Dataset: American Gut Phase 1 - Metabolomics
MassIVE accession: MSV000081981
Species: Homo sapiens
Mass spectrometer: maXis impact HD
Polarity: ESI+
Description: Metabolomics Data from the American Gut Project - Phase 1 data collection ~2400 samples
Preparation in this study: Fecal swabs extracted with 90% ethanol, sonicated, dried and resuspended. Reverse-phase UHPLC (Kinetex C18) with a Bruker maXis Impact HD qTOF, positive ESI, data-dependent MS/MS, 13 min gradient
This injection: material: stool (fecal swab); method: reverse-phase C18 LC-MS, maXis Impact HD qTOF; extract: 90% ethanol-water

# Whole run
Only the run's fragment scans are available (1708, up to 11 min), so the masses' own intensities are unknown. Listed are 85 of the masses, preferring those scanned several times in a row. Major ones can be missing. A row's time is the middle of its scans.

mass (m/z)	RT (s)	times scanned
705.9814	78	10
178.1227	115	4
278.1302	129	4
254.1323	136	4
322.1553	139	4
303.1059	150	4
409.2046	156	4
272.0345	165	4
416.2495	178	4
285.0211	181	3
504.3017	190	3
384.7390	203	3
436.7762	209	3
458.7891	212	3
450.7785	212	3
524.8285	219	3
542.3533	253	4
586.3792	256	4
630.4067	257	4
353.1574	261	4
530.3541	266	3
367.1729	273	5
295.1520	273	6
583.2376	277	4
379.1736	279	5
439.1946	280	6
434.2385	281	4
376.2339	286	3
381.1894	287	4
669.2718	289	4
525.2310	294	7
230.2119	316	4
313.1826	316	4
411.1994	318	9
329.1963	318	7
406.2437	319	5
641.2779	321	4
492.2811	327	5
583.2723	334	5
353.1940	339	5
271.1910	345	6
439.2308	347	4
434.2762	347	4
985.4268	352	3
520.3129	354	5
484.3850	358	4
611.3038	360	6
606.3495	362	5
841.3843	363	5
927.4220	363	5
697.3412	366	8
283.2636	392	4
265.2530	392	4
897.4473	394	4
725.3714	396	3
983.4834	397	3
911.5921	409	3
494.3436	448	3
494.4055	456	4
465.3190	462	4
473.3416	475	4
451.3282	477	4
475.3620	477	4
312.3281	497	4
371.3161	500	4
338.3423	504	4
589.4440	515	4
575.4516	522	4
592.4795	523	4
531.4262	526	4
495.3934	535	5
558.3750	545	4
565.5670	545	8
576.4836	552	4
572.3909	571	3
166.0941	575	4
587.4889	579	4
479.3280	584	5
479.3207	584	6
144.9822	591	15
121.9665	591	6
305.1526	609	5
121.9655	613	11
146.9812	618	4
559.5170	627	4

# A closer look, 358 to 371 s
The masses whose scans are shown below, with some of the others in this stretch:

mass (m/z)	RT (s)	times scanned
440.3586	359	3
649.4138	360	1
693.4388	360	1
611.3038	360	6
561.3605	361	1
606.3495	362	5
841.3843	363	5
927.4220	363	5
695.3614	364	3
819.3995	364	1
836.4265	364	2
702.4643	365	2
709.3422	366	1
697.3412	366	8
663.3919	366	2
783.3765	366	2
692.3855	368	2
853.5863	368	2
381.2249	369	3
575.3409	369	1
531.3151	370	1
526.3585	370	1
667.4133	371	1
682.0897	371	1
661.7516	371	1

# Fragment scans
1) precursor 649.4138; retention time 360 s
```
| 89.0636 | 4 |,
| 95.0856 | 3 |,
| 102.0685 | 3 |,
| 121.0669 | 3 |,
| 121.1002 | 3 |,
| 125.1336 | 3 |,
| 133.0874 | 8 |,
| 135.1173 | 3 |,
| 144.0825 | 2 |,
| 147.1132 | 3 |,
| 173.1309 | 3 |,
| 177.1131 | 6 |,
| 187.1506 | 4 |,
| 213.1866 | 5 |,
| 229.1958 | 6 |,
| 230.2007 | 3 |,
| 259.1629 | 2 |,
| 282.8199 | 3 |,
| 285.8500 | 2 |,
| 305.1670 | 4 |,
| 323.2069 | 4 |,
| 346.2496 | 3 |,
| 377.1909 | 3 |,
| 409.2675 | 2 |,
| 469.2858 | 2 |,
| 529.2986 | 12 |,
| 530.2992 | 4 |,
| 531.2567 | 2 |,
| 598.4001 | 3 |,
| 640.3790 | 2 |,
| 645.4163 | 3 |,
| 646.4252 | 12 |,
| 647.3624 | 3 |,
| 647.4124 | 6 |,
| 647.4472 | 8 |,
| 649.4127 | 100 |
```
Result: Best ion formula, uncertain: C31H62NaO12+. Another ion of the same compound would help confirm this.

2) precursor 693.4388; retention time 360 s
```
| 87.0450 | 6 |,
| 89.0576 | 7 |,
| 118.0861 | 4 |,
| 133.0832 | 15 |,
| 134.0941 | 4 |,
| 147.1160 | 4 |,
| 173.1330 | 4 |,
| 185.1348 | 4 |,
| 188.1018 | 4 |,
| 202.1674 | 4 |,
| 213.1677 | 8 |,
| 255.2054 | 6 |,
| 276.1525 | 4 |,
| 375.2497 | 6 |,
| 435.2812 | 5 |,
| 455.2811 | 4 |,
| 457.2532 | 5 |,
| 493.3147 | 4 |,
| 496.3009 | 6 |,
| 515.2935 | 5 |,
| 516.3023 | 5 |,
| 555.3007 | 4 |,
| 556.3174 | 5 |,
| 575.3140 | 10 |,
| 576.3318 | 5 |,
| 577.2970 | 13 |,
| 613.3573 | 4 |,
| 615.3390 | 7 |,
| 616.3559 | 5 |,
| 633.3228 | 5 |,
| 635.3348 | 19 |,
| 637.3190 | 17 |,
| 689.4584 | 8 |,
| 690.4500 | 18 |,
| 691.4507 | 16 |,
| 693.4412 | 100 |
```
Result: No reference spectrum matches. No formula scored well. Low-mass fragments fit 173.1330 C13H17+, 147.1160 C11H15+, 118.0861 C5H12NO2+.

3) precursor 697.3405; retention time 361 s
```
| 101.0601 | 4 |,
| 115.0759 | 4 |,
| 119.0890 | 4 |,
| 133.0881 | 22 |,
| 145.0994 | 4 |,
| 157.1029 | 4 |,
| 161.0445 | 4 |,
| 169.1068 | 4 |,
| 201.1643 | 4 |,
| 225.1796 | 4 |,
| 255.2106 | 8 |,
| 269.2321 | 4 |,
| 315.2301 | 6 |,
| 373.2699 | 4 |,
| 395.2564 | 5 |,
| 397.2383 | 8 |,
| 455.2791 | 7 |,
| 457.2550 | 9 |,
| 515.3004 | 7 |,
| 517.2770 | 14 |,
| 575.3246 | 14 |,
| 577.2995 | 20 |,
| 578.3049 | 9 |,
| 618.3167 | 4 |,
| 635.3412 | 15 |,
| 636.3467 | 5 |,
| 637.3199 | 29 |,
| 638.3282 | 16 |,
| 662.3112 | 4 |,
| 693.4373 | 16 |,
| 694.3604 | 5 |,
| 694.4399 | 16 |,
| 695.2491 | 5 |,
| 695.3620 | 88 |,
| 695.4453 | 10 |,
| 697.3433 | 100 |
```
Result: Best ion formula, uncertain: C33H54NaO14+. This scan alone may not settle the call.

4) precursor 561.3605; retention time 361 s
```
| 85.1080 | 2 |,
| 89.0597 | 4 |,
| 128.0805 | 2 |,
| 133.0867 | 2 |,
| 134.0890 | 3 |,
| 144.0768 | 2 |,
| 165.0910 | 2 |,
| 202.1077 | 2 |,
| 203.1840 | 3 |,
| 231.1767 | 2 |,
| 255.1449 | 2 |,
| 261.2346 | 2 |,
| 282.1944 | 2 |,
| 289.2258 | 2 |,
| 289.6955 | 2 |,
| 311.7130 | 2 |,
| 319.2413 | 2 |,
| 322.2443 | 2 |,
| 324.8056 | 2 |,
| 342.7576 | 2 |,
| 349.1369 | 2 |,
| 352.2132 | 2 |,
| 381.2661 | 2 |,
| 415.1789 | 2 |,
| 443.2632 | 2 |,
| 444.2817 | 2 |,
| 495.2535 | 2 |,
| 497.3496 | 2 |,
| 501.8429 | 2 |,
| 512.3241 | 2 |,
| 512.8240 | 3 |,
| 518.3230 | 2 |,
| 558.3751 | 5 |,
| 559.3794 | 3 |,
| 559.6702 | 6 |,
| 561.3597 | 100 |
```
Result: Best ion formula, uncertain: C27H54NaO10+. Another ion of the same compound would help confirm this.

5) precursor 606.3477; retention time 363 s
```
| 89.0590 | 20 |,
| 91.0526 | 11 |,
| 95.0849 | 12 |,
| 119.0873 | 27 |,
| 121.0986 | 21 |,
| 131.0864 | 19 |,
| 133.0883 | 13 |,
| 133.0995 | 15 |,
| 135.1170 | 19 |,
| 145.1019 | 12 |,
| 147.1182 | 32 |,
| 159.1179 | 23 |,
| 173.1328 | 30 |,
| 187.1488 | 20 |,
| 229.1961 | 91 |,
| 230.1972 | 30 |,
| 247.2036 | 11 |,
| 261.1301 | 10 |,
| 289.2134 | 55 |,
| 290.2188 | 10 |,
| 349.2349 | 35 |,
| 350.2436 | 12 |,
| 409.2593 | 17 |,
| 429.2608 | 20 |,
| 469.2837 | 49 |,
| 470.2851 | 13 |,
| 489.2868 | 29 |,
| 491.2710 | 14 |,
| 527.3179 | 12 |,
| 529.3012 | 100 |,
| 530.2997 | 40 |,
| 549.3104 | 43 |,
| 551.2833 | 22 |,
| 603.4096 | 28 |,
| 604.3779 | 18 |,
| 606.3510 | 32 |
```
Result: Best ion formula, uncertain: C29H52NO12+. This scan alone may not settle the call. Confidence 0.81.
Annotated peaks: 606.3510 C29H52NO12+ (precursor) | 549.3104 C26H47NO11+• | 529.3012 C27H45O10+ loss of C2H7NO2 | 527.3179 C28H47O9+ loss of CH5NO3 | 491.2710 C23H41NO10+• | 489.2868 C21H45O12+ | 469.2837 C28H39NO5+• | 429.2608 C26H37O5+ | 409.2593 C23H37O6+ | 350.2436 C21H34O4+• | 349.2349 C21H33O4+ | 247.2036 C17H27O+ | 187.1488 C14H19+ | 173.1328 C13H17+ | 145.1019 C11H13+ | 135.1170 C10H15+ | 95.0849 C7H11+ | 89.0590 C4H9O2+

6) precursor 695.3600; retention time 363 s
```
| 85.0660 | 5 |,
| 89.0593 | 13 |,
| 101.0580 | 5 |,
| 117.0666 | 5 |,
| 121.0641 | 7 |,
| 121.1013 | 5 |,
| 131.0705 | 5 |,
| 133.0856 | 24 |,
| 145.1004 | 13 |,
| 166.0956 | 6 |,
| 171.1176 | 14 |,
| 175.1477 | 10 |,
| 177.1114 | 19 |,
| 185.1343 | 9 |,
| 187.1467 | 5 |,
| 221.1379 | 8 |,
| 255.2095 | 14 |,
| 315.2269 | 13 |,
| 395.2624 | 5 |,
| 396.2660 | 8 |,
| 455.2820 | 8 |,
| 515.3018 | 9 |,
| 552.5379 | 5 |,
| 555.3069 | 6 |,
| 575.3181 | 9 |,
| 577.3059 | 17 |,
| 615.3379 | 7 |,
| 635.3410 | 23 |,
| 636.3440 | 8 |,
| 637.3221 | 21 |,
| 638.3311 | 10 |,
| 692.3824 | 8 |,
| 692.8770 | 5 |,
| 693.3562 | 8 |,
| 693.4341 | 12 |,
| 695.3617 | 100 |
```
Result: Best ion formula, uncertain: C36H55O13+. This scan alone may not settle the call. Confidence 0.80.
Annotated peaks: 695.3617 C36H55O13+ (precursor) | 638.3311 C33H50O12+• | 637.3221 C33H49O12+ loss of C3H6O | 635.3410 C34H51O11+ loss of C2H4O2 | 615.3379 C31H51O12+ loss of C5H4O | 575.3181 C32H47O9+ | 515.3018 C30H43O7+ | 455.2820 C21H43O10+ | 396.2660 C26H36O3+• | 395.2624 C19H39O8+ | 255.2095 C19H27+ | 221.1379 C10H21O5+ | 187.1467 C14H19+ | 175.1477 C13H19+ | 145.1004 C11H13+ | 131.0705 C6H11O3+ | 121.1013 C9H13+ | 121.0641 C8H9O+ | 89.0593 C4H9O2+

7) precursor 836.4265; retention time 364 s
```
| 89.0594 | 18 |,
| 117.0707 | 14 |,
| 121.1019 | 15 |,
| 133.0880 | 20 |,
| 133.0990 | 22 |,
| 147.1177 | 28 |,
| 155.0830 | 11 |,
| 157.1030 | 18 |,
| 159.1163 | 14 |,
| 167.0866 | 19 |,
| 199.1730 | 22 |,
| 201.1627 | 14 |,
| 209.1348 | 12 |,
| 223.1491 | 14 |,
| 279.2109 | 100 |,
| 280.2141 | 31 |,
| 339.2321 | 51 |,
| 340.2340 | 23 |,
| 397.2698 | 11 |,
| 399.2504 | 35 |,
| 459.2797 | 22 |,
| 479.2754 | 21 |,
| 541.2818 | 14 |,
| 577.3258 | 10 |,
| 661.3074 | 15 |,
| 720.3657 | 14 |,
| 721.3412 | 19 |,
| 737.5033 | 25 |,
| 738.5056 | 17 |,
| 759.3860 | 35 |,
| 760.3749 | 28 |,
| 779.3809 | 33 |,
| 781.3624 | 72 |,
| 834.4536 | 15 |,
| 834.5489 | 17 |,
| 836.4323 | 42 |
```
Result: Best ion formula, uncertain: C39H66NO18+. This scan alone may not settle the call. Confidence 0.79.
Annotated peaks: 836.4323 C39H66NO18+ (precursor) | 760.3749 C36H58NO16+ loss of C3H8O2 | 759.3860 C33H61NO18+• | 721.3412 C37H53O14+ | 720.3657 C30H58NO18+ | 661.3074 C31H49O15+ | 541.2818 C24H45O13+ | 459.2797 C20H43O11+ | 399.2504 C25H35O4+ | 339.2321 C23H31O2+ | 279.2109 C21H27+ | 223.1491 C17H19+ | 201.1627 C15H21+ | 159.1163 C12H15+ | 121.1019 C9H13+ | 89.0594 C4H9O2+

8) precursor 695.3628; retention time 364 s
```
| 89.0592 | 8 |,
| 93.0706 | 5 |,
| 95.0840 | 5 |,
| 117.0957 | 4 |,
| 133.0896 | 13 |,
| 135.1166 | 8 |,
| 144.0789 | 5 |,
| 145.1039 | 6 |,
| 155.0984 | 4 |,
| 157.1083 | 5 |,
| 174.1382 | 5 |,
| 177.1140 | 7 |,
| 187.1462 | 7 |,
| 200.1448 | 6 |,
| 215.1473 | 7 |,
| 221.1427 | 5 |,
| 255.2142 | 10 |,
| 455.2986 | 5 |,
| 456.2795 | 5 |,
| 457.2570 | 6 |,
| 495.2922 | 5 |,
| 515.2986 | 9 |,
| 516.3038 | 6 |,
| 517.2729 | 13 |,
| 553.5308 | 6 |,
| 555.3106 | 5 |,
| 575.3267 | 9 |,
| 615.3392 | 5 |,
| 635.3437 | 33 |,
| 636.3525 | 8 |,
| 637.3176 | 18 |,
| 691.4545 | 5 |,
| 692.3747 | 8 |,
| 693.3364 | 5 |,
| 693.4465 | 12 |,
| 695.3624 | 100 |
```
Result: Best ion formula, uncertain: C35H52N4NaO9+. Confidence 0.59.
Annotated peaks: 695.3624 C35H52N4NaO9+ (precursor) | 637.3176 C32H46N4NaO8+ loss of C3H6O | 575.3267 C29H48N2NaO8+ | 515.2986 C29H40N4NaO3+ | 255.2142 C11H28N4NaO+ | 215.1473 C7H20N4NaO2+ | 157.1083 C6H13N4O+ | 144.0789 C8H11NNa+ | 135.1166 C10H15+ | 93.0706 C7H9+
Ranked candidates for C35H52N4O9 [M+Na]+: CCCNC1=C2CC(C)CC(OC)C(OC(=O)CCCN)C(C)C=C(C)C(OC(N)=O)C(OC)C=CC=C(C)C(=O)NC(=CC1=O)C2=O (0.10) | not listed (0.90)

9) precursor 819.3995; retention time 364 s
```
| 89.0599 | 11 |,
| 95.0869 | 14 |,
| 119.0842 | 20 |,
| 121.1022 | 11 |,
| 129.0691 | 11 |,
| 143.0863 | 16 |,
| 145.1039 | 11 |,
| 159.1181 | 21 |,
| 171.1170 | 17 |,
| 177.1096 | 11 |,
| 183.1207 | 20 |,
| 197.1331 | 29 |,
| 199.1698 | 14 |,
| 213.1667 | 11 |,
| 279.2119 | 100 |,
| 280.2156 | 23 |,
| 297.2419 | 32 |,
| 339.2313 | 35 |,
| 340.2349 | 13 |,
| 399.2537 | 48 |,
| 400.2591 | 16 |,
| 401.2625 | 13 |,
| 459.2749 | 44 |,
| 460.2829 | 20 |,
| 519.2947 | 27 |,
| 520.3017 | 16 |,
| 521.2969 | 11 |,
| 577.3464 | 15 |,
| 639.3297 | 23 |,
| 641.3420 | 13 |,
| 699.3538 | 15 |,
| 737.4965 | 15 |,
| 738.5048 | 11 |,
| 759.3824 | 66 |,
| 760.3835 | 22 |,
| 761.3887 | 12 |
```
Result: Best ion formula, uncertain: C39H63O18+. This scan alone may not settle the call. Confidence 0.75.
Annotated peaks: 759.3824 C37H59O16+ loss of C2H4O2 | 699.3538 C35H55O14+ | 521.2969 C25H45O11+ | 520.3017 C29H44O8+• | 519.2947 C29H43O8+ | 460.2829 C27H40O6+• | 459.2749 C27H39O6+ | 399.2537 C25H35O4+ | 339.2313 C23H31O2+ | 297.2419 C18H33O3+ | 279.2119 C21H27+ | 199.1698 C12H23O2+ | 197.1331 C15H17+ | 171.1170 C13H15+ | 143.0863 C11H11+ | 129.0691 C10H9+ | 89.0599 C4H9O2+

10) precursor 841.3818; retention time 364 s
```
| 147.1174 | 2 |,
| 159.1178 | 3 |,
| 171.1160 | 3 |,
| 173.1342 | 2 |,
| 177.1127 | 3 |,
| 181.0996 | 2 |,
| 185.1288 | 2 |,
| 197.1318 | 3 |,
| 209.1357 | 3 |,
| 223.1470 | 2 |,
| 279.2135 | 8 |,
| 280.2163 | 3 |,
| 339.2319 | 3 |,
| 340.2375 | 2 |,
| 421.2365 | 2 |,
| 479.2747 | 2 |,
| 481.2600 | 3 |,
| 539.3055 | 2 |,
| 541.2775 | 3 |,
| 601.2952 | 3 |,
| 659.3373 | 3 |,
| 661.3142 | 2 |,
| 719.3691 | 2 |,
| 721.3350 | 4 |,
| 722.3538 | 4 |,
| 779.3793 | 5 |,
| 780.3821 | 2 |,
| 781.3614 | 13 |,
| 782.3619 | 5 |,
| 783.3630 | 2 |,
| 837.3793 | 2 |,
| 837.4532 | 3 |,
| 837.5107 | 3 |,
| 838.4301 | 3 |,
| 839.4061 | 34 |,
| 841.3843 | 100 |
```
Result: Best ion formula, uncertain: C39H62NaO18+. Another ion of the same compound would help confirm this.

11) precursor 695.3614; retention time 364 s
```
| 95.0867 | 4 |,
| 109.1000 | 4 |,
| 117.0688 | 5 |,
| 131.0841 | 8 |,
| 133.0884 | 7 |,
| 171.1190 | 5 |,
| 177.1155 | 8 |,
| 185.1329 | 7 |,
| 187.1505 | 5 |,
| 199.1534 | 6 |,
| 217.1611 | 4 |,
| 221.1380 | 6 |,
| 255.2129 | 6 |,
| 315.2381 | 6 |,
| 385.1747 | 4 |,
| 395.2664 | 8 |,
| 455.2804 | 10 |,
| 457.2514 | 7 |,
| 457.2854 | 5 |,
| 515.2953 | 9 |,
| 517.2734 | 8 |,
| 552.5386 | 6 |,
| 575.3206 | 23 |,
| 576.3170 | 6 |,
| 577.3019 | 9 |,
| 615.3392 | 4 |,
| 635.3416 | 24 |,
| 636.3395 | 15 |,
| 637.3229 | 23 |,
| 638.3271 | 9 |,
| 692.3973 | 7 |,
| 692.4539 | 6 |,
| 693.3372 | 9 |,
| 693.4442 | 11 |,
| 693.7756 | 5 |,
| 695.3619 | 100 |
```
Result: Best ion formula, uncertain: C36H55O13+. This scan alone may not settle the call.

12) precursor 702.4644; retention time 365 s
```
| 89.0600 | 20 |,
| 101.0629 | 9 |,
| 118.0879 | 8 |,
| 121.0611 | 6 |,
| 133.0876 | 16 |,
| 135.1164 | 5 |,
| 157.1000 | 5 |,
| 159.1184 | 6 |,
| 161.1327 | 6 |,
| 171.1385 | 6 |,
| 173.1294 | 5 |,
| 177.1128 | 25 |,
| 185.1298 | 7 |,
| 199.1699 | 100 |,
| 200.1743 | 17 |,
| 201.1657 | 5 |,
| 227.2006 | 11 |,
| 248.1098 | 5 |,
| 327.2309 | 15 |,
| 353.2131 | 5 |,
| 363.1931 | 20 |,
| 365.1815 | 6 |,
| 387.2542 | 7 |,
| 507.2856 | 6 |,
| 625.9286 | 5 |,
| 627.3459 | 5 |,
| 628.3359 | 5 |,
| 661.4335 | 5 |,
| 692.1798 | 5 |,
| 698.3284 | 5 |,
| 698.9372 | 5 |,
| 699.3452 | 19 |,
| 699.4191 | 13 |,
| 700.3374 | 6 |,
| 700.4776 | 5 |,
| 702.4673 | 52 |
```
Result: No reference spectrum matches. No formula scored well. Low-mass fragments fit 171.1385 C10H19O2+, 161.1327 C12H17+, 89.0600 C4H9O2+.

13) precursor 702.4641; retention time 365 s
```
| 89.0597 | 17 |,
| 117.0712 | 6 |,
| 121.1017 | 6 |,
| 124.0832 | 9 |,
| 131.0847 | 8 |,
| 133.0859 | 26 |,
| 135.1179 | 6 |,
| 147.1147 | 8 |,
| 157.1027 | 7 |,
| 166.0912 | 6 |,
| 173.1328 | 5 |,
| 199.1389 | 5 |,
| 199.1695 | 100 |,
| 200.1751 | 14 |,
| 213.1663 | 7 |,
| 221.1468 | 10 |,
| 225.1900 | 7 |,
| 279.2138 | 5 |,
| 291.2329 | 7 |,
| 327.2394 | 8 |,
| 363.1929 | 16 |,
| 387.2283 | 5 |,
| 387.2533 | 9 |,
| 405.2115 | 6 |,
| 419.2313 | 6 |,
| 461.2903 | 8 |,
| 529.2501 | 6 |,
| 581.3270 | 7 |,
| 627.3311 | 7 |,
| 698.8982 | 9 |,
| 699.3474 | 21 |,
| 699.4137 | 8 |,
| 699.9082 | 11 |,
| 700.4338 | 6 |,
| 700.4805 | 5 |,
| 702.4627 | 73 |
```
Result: Best ion formula, uncertain: C33H68NO14+. This scan alone may not settle the call. Confidence 0.70.
Annotated peaks: 702.4627 C33H68NO14+ (precursor) | 363.1929 C24H27O3+ | 291.2329 C19H31O2+ | 199.1695 C12H23O2+ | 173.1328 C13H17+ | 131.0847 C10H11+ | 121.1017 C9H13+ | 89.0597 C4H9O2+

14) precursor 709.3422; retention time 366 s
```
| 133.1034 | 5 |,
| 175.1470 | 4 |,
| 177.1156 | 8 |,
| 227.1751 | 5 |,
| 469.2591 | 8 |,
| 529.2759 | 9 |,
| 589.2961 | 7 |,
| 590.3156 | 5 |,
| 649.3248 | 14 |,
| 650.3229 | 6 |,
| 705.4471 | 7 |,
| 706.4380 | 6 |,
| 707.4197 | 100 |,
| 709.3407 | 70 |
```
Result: Best ion formula, uncertain: C34H54NaO14+. This scan alone may not settle the call.

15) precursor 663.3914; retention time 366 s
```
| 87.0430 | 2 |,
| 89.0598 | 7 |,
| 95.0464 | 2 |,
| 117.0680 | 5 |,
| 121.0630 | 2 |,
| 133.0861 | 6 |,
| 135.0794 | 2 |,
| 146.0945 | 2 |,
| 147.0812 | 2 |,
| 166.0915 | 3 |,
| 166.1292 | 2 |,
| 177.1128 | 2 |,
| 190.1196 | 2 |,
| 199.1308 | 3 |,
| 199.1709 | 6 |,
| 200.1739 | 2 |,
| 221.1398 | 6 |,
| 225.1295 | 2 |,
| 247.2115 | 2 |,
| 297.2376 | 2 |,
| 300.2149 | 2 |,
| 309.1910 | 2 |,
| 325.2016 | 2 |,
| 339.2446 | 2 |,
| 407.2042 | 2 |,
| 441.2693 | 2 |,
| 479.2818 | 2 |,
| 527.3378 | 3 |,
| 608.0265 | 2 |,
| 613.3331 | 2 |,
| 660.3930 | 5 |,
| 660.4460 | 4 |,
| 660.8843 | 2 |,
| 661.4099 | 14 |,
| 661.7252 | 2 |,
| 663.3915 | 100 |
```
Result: Best ion formula, uncertain: C33H59O13+. This scan alone may not settle the call.

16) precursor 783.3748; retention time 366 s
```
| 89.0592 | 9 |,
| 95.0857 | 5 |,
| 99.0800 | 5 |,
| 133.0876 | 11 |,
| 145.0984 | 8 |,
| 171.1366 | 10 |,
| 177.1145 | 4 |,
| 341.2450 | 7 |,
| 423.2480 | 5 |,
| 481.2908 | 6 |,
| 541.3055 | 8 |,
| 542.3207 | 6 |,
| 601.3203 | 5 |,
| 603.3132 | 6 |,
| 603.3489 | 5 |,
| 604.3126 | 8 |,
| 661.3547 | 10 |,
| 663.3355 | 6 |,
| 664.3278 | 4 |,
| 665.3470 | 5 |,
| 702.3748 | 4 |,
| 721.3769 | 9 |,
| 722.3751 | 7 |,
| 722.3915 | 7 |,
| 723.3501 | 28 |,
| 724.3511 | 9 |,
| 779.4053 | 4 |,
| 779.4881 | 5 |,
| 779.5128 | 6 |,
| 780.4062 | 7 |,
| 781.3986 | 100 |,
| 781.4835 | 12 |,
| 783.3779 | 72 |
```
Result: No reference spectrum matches. No formula scored well. Precursor loses C2H4O2 to 723.3501. Low-mass fragments fit 95.0857 C7H11+, 89.0592 C4H9O2+.

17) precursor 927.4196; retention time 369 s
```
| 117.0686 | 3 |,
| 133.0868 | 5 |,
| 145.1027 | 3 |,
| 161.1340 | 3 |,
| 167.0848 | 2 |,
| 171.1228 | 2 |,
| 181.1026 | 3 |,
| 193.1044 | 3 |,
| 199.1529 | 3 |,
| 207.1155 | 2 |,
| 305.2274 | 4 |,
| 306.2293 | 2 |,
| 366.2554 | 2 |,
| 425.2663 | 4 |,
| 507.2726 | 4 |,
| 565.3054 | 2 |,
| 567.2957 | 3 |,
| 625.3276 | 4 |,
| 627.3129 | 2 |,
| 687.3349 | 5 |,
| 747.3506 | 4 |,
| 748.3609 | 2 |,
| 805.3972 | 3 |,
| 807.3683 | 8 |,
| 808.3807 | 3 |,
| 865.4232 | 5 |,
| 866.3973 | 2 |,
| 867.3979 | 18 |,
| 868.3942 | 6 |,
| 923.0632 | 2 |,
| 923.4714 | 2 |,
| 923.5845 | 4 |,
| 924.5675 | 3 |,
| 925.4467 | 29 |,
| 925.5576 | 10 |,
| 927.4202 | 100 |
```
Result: Best ion formula, uncertain: C43H68NaO20+. This scan alone may not settle the call.

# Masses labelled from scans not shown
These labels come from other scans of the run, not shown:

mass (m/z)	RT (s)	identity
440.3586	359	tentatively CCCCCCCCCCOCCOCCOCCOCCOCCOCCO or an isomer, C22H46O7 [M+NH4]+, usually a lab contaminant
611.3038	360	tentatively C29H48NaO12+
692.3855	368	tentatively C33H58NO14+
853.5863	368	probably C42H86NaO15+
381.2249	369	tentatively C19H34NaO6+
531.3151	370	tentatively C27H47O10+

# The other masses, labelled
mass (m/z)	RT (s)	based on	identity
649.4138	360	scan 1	tentatively C31H62NaO12+
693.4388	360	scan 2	unknown
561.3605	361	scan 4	tentatively C27H54NaO10+
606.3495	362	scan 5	tentatively C29H52NO12+
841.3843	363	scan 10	tentatively C39H62NaO18+
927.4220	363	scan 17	tentatively C43H68NaO20+
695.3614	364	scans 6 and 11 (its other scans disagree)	tentatively C36H55O13+
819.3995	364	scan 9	tentatively C39H63O18+
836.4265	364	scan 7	tentatively C39H66NO18+
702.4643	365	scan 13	tentatively C33H68NO14+
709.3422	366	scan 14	tentatively C34H54NaO14+
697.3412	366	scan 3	tentatively C33H54NaO14+
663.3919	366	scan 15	tentatively C33H59O13+
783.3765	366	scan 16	unknown
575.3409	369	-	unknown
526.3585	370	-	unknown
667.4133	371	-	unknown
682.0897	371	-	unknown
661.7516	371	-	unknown